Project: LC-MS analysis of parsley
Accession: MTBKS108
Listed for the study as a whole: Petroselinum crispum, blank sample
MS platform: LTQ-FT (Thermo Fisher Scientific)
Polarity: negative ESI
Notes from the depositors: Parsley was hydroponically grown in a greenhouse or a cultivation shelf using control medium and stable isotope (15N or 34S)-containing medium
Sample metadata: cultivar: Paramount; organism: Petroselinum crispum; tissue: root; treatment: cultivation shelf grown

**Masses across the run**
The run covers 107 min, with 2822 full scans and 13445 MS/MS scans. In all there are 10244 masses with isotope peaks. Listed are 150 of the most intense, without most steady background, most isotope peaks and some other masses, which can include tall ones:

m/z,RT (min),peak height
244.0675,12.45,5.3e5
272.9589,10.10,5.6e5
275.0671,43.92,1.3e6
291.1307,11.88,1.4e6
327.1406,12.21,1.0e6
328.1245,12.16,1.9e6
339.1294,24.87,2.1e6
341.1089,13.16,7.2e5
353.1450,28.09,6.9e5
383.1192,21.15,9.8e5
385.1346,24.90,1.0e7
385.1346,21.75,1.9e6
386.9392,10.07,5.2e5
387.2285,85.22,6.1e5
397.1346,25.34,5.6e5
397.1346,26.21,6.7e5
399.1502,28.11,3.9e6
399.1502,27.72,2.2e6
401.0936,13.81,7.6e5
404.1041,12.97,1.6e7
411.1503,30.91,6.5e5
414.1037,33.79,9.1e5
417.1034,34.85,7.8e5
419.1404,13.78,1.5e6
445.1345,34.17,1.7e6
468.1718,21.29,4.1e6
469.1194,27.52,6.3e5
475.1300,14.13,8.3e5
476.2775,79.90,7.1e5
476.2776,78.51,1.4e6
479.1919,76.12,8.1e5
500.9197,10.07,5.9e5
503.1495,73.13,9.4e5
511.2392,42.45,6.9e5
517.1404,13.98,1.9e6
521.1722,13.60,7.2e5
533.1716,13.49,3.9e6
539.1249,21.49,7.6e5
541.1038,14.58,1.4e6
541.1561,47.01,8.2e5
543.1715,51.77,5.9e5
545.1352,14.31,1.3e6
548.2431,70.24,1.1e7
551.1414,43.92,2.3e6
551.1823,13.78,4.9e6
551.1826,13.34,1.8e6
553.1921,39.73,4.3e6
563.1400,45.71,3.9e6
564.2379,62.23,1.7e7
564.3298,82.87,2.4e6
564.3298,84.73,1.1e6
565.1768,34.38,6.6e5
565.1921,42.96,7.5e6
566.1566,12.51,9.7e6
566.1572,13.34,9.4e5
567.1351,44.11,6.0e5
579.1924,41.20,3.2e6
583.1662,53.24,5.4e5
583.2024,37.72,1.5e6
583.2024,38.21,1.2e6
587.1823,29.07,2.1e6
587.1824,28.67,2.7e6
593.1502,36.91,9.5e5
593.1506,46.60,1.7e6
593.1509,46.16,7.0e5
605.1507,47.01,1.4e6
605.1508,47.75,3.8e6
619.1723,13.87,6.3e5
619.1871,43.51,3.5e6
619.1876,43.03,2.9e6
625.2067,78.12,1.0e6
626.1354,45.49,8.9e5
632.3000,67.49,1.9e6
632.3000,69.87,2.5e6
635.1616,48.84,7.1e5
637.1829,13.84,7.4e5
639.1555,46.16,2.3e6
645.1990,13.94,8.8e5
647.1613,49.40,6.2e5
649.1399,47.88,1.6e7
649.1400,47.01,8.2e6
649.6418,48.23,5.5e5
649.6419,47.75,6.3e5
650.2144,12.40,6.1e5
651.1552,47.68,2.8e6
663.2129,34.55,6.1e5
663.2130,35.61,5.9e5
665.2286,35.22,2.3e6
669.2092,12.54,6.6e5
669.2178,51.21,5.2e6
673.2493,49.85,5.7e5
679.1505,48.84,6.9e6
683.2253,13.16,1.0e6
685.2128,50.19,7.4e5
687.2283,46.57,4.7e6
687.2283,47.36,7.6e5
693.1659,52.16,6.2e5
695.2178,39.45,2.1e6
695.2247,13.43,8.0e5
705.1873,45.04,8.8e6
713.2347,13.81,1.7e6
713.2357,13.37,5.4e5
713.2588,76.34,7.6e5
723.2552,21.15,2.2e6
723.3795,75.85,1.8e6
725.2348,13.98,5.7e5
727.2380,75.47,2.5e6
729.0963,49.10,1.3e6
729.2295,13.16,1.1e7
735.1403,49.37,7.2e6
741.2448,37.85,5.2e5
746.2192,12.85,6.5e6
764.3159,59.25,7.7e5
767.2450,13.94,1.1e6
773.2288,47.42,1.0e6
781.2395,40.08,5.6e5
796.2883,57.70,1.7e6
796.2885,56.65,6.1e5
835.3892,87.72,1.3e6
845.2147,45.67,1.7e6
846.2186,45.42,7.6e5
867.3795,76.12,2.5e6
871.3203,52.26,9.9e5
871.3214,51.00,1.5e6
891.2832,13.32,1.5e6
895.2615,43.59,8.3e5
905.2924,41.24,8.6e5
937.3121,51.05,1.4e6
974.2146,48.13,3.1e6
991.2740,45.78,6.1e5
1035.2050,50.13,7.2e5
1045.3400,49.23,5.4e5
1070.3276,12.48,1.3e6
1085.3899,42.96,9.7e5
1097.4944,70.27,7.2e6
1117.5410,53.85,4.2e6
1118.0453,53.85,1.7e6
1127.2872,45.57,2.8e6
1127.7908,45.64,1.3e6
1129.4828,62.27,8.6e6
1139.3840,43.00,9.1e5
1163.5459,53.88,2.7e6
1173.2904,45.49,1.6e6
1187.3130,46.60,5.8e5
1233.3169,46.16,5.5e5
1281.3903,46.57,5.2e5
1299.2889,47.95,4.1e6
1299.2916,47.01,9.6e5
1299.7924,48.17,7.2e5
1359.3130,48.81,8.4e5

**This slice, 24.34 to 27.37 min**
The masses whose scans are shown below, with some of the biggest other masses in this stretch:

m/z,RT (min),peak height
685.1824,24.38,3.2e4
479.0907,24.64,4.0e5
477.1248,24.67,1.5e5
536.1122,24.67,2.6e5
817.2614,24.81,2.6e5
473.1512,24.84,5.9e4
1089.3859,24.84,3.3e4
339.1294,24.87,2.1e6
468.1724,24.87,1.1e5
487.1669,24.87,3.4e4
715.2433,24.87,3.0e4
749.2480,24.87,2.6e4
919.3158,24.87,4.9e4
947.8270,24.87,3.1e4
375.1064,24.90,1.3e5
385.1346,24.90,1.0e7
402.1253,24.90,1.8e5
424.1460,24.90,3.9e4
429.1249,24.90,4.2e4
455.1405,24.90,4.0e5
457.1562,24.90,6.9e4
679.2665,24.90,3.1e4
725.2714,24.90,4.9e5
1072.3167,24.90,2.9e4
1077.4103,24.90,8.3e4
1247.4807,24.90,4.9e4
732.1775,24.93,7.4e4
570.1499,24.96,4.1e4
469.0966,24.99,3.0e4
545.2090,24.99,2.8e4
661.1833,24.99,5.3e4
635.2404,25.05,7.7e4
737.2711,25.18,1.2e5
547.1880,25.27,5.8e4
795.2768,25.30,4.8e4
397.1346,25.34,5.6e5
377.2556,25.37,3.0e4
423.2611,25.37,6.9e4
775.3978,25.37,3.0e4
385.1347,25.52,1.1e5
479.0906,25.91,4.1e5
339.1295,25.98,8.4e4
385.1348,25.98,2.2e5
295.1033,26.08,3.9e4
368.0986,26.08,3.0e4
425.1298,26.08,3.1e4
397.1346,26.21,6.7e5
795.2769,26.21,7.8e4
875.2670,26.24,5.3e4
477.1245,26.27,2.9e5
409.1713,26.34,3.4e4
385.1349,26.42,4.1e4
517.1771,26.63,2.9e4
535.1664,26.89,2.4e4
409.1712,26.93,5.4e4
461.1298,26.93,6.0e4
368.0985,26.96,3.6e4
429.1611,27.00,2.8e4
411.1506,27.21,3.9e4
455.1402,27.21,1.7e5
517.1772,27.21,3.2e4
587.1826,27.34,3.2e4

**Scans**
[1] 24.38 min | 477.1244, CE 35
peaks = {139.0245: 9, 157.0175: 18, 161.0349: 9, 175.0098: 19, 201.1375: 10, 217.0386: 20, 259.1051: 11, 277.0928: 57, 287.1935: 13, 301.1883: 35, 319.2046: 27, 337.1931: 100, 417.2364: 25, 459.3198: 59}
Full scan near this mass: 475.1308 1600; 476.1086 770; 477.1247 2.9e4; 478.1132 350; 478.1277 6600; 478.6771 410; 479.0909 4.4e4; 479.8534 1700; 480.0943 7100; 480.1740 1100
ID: Tentative composition C19H25O14-. Some main peaks are unassigned, so the spectrum may be mixed.

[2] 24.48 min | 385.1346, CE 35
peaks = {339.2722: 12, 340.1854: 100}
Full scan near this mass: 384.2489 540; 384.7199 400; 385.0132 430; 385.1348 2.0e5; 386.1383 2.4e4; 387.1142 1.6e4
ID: Tentative composition C14H25O12-. This ion alone may not settle the call. Some main peaks are unassigned, so the spectrum may be mixed.

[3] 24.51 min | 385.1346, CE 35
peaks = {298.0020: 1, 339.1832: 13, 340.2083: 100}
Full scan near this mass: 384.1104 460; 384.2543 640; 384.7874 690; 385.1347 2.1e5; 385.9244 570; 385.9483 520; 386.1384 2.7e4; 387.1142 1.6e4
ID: Tentative composition C14H25O12-. This ion alone may not settle the call. Some main peaks are unassigned, so the spectrum may be mixed.

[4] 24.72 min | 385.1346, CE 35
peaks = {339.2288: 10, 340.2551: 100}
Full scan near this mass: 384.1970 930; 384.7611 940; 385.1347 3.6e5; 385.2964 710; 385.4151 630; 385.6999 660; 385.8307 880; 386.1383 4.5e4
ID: Tentative composition C14H25O12-. This ion alone may not settle the call. Some main peaks are unassigned, so the spectrum may be mixed.

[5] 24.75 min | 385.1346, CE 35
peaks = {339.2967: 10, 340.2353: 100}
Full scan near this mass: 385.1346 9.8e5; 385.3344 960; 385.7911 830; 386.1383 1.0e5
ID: Tentative composition C14H25O12-. This ion alone may not settle the call. Some main peaks are unassigned, so the spectrum may be mixed.

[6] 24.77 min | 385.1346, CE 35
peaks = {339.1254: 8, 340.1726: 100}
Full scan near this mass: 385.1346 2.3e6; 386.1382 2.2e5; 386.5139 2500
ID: Tentative composition C14H25O12-. This ion alone may not settle the call. Some main peaks are unassigned, so the spectrum may be mixed.

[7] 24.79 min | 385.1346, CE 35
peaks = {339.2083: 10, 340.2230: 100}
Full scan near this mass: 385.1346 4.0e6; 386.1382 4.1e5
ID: Tentative composition C14H25O12-. This ion alone may not settle the call. Some main peaks are unassigned, so the spectrum may be mixed.

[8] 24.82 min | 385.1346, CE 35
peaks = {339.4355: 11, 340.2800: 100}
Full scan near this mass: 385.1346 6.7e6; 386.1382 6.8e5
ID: Tentative composition C14H25O12-. This ion alone may not settle the call. Some main peaks are unassigned, so the spectrum may be mixed.

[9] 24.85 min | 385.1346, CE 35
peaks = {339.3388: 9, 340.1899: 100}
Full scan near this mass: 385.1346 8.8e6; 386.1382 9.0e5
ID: Tentative composition C14H25O12-. This ion alone may not settle the call. Some main peaks are unassigned, so the spectrum may be mixed.

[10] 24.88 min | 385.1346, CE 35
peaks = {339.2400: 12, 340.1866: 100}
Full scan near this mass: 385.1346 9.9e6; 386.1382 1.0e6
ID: Tentative composition C14H25O12-. This ion alone may not settle the call. Some main peaks are unassigned, so the spectrum may be mixed.

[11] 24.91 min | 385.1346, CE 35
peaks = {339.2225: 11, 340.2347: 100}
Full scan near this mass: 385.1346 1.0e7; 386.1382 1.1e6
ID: Tentative composition C14H25O12-. This ion alone may not settle the call. Some main peaks are unassigned, so the spectrum may be mixed.

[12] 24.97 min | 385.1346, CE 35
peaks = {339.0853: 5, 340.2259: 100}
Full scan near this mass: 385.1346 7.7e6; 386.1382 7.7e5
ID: Tentative composition C14H25O12-. This ion alone may not settle the call. Some main peaks are unassigned, so the spectrum may be mixed.

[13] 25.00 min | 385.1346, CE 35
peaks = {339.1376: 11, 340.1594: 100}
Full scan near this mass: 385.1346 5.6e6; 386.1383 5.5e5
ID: Tentative composition C14H25O12-. This ion alone may not settle the call. Some main peaks are unassigned, so the spectrum may be mixed.

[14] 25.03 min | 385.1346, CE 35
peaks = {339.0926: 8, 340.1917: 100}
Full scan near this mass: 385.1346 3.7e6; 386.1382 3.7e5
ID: Tentative composition C14H25O12-. This ion alone may not settle the call. Some main peaks are unassigned, so the spectrum may be mixed.

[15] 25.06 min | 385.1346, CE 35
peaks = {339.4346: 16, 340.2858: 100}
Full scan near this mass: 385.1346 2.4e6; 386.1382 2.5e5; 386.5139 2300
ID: Tentative composition C14H25O12-. This ion alone may not settle the call. Some main peaks are unassigned, so the spectrum may be mixed.

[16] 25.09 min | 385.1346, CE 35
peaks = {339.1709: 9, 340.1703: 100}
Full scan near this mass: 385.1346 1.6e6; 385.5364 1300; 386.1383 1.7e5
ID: The ion is C14H25O12-. This ion alone may not settle the call. Some main peaks are unassigned, so the spectrum may be mixed.

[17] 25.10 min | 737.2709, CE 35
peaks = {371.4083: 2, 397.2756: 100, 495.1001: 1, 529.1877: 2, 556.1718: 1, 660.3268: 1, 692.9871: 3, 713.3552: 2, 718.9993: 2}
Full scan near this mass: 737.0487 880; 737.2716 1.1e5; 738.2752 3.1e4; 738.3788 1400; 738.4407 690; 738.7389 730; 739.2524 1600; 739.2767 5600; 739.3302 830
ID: Tentative formulas, best first: C41H41N2O11- 0.18.

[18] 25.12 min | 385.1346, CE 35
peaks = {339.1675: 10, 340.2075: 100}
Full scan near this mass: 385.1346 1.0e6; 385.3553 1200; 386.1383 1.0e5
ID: Tentative composition C14H25O12-. This ion alone may not settle the call. Some main peaks are unassigned, so the spectrum may be mixed.

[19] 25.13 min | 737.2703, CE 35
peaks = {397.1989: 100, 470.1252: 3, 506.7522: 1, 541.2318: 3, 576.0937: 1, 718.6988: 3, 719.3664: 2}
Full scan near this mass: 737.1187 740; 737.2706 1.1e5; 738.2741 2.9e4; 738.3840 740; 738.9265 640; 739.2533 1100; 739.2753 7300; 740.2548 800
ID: Tentative formulas, best first: C41H41N2O11- 0.12.

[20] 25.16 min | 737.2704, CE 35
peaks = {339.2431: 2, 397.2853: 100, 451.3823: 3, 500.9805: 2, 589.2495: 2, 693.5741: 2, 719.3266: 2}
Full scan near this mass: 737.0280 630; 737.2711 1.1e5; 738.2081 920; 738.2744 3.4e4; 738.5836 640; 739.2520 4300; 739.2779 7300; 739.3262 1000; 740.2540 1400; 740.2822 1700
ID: Tentative formulas, best first: C41H41N2O11- 0.26.

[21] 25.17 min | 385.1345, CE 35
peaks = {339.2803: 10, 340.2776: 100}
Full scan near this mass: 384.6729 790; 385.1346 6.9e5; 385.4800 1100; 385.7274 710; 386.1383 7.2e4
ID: Tentative composition C14H25O12-. This ion alone may not settle the call. Some main peaks are unassigned, so the spectrum may be mixed.

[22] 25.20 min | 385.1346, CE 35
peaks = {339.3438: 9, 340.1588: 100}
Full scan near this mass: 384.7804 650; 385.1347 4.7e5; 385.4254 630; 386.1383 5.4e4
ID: The ion is C14H25O12-. This ion alone may not settle the call. Some main peaks are unassigned, so the spectrum may be mixed.

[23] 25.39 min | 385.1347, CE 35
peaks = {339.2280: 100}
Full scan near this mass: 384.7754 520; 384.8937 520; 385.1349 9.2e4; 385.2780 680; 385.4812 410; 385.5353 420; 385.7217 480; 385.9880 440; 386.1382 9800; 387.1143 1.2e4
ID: The ion is C14H25O12-. This ion alone may not settle the call. Some main peaks are unassigned, so the spectrum may be mixed.

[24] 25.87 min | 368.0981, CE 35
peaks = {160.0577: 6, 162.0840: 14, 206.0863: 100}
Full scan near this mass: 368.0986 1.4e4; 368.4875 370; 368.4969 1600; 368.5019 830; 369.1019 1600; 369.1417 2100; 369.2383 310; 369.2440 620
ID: Tentative composition C16H18NO9-. A better scan would help confirm this.

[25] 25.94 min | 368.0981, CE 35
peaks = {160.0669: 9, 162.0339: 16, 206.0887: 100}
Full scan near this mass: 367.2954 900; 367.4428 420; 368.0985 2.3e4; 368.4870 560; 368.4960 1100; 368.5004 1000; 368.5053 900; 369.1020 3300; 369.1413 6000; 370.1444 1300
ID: Tentative composition C16H18NO9-. A better scan would help confirm this.

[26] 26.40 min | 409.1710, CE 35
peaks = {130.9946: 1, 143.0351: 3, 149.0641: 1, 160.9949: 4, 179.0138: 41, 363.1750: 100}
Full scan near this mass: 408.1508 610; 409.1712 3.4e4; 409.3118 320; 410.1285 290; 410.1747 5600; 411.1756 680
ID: The ion is C17H29O11-. A better scan would help confirm this. Some main peaks are unassigned, so the spectrum may be mixed.

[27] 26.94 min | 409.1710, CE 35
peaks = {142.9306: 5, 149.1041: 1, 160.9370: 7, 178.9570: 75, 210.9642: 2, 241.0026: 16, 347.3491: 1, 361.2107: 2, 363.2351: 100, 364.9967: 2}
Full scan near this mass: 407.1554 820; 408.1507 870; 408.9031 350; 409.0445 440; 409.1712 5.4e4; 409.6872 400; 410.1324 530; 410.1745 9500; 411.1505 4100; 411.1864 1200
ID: Tentative composition C17H29O11-. This ion alone may not settle the call. Some main peaks are unassigned, so the spectrum may be mixed.

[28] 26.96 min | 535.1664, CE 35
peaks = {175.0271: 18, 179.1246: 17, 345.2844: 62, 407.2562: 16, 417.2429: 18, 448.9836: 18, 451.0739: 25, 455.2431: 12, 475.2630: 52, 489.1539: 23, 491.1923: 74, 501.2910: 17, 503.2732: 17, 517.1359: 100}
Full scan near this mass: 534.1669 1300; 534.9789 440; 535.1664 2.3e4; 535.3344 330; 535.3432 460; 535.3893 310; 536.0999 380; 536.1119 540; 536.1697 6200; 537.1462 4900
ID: Tentative composition C22H31O15-. Some main peaks are unassigned, so the spectrum may be mixed.

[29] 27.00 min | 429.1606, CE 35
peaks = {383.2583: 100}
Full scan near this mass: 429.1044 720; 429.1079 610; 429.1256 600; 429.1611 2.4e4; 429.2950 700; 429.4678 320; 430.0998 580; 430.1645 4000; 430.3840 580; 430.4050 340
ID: Tentative composition C16H29O13-. A better scan would help confirm this. Some main peaks are unassigned, so the spectrum may be mixed.

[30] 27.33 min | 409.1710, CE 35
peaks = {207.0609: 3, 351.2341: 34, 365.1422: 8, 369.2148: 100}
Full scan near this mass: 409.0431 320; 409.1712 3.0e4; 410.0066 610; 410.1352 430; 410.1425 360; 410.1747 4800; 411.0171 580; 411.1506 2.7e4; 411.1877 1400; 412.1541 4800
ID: The ion is C17H29O11-. A better scan would help confirm this. Some main peaks are unassigned, so the spectrum may be mixed.

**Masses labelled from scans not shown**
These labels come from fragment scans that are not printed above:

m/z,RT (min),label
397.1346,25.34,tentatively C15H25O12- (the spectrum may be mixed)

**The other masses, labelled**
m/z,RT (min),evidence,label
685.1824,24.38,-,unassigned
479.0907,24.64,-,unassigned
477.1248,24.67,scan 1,tentatively C19H25O14- (the spectrum may be mixed)
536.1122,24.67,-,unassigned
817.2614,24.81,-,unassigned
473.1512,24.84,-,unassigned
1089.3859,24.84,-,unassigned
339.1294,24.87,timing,probably [M-H]- of the molecule that gives 385.1346 (tentatively C13H24O10)
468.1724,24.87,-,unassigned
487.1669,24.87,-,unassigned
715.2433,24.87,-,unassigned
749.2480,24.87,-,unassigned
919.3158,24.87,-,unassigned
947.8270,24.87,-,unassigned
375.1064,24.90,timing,probably [M+Cl]- of the molecule that gives 385.1346 (tentatively C13H24O10)
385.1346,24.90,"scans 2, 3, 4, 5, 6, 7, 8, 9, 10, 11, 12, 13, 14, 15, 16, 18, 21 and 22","tentatively C14H25O12- (the spectrum may be mixed), which with 339.1294, 375.1064, 402.1253 and 679.2665 fits [M+HCOO]- of C13H24O10"
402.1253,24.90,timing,probably [M+NO3]- of the molecule that gives 385.1346 (tentatively C13H24O10)
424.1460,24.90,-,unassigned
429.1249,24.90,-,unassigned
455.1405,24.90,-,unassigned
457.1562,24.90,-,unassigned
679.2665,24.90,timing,probably [2M-H]- of the molecule that gives 385.1346 (tentatively C13H24O10)
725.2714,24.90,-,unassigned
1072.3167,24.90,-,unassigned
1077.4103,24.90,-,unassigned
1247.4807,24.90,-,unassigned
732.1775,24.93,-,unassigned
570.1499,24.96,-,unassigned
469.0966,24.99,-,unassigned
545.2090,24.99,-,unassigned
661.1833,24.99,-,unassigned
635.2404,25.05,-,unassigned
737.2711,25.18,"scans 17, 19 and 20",unassigned
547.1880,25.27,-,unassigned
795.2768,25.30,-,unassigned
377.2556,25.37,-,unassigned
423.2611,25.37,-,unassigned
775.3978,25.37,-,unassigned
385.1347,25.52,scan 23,probably C14H25O12- (the spectrum may be mixed)
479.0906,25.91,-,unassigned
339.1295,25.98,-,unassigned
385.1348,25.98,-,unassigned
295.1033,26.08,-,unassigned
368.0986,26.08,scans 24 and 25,tentatively C16H18NO9-
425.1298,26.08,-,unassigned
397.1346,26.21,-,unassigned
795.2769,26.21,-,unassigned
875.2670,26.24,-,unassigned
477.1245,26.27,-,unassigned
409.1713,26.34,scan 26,probably C17H29O11- (the spectrum may be mixed)
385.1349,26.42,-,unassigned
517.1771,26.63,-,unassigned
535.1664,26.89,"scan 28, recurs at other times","tentatively C22H31O15- (the spectrum may be mixed) (perhaps background, or a peak's tail)"
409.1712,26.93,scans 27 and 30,tentatively C17H29O11- (the spectrum may be mixed)
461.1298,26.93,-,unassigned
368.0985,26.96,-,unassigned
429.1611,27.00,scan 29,tentatively C16H29O13- (the spectrum may be mixed)
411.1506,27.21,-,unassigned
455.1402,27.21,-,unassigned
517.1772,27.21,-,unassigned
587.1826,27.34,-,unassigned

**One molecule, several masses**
- At 24.90 min, 5 masses probably come from one molecule, C13H24O10: 385.1346 [M+HCOO]-, 339.1294 [M-H]-, 375.1064 [M+Cl]-, 402.1253 [M+NO3]- and 679.2665 [2M-H]-.